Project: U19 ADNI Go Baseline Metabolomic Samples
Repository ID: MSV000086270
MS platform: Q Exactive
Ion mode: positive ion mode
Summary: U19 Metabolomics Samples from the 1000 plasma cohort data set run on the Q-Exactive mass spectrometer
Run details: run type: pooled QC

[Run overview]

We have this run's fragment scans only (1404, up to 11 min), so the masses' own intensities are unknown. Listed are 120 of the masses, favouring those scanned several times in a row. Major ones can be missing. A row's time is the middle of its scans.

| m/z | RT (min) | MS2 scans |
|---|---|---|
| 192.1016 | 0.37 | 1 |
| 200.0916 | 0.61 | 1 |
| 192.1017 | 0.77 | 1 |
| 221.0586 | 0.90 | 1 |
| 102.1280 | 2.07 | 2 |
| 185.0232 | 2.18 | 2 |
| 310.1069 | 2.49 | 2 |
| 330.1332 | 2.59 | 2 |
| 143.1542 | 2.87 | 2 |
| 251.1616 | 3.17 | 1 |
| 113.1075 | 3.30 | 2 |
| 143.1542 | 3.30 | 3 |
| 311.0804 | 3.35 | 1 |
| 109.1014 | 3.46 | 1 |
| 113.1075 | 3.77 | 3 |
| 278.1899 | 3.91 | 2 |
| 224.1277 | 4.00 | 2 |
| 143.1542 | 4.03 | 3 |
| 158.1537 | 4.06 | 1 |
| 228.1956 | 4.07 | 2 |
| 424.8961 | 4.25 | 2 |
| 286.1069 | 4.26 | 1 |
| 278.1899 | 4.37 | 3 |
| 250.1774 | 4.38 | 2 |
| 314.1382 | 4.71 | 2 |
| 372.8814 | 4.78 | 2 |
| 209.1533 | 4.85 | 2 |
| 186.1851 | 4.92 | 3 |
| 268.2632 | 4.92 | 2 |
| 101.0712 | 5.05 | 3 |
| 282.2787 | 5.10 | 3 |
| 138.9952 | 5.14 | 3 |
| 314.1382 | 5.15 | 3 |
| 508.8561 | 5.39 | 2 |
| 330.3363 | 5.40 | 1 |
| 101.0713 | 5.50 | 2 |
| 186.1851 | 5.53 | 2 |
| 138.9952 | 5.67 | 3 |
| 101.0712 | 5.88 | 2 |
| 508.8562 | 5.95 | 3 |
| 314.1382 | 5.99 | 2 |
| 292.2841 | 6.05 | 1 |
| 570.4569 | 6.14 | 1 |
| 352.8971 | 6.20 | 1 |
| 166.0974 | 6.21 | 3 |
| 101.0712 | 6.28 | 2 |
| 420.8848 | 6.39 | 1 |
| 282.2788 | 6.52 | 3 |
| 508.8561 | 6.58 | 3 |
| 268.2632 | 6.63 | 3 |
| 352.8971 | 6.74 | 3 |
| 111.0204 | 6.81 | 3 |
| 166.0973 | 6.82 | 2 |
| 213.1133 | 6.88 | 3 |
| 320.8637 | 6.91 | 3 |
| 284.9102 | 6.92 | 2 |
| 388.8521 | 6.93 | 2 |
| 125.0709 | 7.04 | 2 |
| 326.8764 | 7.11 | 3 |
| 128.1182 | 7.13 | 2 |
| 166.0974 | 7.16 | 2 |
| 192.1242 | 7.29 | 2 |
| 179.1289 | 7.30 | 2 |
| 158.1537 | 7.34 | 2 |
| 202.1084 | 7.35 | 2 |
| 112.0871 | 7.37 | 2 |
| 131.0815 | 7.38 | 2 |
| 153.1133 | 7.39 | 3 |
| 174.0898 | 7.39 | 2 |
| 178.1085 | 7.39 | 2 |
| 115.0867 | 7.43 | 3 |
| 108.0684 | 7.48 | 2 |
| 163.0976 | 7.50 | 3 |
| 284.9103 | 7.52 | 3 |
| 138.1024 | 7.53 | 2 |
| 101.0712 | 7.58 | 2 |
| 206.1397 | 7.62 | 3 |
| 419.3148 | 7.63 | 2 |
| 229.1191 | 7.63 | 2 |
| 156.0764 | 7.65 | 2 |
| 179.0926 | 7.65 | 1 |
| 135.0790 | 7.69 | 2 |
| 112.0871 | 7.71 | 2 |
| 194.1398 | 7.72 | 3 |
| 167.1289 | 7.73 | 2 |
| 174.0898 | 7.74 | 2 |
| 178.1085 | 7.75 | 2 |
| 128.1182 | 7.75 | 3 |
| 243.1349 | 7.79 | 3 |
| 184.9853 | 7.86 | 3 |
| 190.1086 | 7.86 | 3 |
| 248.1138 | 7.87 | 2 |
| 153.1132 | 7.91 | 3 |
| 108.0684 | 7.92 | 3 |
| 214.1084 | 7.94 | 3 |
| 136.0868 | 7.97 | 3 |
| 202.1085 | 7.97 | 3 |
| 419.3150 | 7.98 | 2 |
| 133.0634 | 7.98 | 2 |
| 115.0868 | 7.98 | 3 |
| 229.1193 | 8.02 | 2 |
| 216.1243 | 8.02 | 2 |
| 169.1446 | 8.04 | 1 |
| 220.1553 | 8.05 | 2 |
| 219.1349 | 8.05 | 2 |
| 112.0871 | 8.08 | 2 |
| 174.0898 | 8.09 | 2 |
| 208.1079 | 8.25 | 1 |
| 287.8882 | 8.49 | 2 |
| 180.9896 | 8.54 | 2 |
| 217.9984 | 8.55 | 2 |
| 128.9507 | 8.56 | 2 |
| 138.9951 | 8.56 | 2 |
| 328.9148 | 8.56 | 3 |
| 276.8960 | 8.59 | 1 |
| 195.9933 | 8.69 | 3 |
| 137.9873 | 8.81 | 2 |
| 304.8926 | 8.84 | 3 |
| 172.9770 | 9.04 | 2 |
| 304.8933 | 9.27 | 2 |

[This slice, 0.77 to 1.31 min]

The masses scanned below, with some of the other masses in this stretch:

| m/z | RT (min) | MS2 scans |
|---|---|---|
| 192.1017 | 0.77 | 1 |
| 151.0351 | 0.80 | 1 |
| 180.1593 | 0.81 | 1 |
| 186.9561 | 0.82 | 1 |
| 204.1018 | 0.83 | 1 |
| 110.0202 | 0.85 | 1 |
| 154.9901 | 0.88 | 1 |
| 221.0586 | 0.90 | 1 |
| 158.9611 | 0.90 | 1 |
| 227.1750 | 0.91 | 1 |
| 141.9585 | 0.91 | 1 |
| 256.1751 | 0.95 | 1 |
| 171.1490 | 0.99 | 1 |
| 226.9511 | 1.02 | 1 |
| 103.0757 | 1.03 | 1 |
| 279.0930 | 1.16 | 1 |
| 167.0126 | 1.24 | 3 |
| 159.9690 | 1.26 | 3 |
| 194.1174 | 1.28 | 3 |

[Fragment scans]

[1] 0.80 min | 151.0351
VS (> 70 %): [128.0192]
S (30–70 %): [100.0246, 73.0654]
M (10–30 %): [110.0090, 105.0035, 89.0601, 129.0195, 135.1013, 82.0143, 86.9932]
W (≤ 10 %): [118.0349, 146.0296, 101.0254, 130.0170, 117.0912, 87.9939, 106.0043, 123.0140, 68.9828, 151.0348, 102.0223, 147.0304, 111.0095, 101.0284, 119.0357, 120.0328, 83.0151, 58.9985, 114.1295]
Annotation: Likely magnesium adduct ion: MgC5H7N2O2+. Estimated probability 0.79.

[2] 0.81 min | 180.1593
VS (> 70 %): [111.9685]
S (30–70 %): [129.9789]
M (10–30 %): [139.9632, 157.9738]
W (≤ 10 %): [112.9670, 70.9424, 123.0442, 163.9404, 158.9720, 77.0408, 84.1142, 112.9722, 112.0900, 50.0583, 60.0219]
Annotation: Reads as inorganic or metal-containing ion. Estimated probability 0.80.

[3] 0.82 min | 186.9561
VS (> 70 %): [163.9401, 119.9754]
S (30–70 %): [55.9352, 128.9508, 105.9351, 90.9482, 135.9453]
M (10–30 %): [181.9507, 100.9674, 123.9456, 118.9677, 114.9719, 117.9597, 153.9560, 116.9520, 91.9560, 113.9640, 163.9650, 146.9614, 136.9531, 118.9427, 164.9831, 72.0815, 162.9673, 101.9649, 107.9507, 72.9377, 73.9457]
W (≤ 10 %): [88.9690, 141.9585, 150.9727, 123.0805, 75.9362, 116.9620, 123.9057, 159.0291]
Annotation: Reads as inorganic or metal-containing ion. Estimated probability 0.80.

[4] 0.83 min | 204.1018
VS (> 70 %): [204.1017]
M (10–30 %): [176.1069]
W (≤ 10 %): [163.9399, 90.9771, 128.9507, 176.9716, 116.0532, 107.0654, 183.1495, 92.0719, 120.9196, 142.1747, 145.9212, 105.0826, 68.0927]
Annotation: Tentative composition C12H14NO2+. Possibly formed in the source. Estimated probability 0.70.
Assigned peaks: 204.1017: C12H14NO2+ precursor | 176.1069: C11H14NO+ (CO lost)

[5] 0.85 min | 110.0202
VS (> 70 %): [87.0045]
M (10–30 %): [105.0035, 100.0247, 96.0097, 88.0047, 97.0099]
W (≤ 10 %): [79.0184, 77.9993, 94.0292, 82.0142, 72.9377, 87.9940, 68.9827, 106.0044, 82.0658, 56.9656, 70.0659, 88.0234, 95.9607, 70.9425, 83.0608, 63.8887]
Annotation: Reads as inorganic or metal-containing ion. Estimated probability 0.91.

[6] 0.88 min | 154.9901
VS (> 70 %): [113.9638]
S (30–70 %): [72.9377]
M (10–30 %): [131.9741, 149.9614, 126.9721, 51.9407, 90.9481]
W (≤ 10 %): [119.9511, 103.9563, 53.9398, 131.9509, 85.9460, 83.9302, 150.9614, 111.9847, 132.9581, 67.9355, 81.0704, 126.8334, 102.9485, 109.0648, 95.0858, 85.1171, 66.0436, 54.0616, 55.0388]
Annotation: Reads as inorganic or metal-containing ion. Estimated probability 0.80.

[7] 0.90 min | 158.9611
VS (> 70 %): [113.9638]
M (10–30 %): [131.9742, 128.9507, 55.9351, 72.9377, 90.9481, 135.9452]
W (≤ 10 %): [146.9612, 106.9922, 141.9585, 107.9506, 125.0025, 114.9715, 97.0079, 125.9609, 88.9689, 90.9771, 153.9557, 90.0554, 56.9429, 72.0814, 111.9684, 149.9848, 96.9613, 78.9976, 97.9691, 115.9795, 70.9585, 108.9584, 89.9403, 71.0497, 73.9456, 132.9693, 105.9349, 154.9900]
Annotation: Reads as inorganic or metal-containing ion. Estimated probability 0.80.

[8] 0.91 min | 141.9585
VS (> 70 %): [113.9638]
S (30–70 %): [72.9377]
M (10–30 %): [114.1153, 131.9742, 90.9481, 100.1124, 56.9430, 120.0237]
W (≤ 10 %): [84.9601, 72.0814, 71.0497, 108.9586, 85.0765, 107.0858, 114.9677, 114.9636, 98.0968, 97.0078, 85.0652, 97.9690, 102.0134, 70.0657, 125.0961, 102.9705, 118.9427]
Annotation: Reads as inorganic or metal-containing ion. Estimated probability 0.80.

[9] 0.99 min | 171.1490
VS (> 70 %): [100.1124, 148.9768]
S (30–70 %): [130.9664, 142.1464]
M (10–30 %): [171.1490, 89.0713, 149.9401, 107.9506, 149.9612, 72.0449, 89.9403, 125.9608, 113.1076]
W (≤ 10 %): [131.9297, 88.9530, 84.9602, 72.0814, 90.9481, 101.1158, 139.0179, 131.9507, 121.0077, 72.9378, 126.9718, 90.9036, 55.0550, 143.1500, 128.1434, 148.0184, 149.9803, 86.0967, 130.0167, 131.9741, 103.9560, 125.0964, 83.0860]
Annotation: C9H19N2O+; most likely C9H18N2O as [M+H]+. No structure assigned.

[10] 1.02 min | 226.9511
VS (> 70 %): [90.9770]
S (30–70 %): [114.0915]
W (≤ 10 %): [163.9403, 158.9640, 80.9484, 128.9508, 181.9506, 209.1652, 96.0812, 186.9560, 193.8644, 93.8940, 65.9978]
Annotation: Reads as salt cluster ion. Estimated probability 0.80.

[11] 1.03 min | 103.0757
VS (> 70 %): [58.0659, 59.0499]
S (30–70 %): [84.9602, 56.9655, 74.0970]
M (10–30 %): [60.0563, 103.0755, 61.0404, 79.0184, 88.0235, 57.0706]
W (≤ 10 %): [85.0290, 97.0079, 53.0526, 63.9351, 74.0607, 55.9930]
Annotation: Tentative composition C5H11O2+. The call may need more than this one scan.

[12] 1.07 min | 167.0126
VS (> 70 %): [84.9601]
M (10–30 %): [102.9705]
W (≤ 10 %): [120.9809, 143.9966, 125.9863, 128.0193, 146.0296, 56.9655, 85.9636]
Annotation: Reads as inorganic or metal-containing ion. Estimated probability 0.80.

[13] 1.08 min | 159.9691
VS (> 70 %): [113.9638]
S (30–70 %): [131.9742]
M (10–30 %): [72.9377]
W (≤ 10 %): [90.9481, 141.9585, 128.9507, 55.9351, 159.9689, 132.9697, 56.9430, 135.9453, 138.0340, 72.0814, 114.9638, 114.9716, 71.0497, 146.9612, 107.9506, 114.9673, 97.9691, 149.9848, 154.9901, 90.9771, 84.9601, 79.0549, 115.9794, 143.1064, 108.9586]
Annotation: Reads as inorganic or metal-containing ion. Estimated probability 0.80.

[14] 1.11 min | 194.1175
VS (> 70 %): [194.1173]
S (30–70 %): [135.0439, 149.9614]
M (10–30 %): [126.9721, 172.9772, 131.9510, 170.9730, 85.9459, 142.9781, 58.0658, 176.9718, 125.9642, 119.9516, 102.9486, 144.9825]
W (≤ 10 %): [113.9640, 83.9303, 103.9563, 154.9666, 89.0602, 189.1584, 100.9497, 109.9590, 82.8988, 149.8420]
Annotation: Tentative composition C11H16NO2+. A better scan would help confirm this. Much of the strong signal is not assigned to this ion.

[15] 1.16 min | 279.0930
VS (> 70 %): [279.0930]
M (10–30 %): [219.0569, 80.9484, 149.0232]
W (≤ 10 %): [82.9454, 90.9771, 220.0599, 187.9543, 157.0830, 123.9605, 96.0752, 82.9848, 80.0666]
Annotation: Ion formula C18H16OP+; adduct and structure open. A better scan would help confirm this.

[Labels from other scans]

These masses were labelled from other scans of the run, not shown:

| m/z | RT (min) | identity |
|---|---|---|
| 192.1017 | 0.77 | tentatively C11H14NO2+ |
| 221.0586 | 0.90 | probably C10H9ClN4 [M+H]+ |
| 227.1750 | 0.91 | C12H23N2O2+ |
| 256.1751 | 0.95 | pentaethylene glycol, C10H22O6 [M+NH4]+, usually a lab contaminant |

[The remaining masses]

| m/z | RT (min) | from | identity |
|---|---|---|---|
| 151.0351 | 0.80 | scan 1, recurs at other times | probably a magnesium adduct ion (perhaps background, or a peak's tail) |
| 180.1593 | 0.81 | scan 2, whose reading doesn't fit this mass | unknown |
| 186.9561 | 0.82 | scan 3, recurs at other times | probably an inorganic or metal-containing ion (perhaps background, or a peak's tail) |
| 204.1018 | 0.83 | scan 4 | tentatively C12H14NO2+ |
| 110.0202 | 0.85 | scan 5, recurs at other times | probably an inorganic or metal-containing ion (perhaps background, or a peak's tail) |
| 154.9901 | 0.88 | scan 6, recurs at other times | probably an inorganic or metal-containing ion (perhaps background, or a peak's tail) |
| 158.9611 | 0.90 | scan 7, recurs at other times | probably an inorganic or metal-containing ion (perhaps background, or a peak's tail) |
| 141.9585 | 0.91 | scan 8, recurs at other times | probably an inorganic or metal-containing ion (perhaps background, or a peak's tail) |
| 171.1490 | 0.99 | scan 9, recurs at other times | probably C9H18N2O [M+H]+ (perhaps background, or a peak's tail) |
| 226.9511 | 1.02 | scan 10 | probably a salt cluster ion |
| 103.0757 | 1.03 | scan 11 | tentatively C5H11O2+ |
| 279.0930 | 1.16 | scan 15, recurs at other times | probably C18H16OP+ (perhaps background, or a peak's tail) |
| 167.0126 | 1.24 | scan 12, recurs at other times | probably an inorganic or metal-containing ion (perhaps background, or a peak's tail) |
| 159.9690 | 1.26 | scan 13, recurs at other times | probably an inorganic or metal-containing ion (perhaps background, or a peak's tail) |
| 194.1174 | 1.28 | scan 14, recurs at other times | tentatively C11H16NO2+ (the spectrum may be mixed) (perhaps background, or a peak's tail) |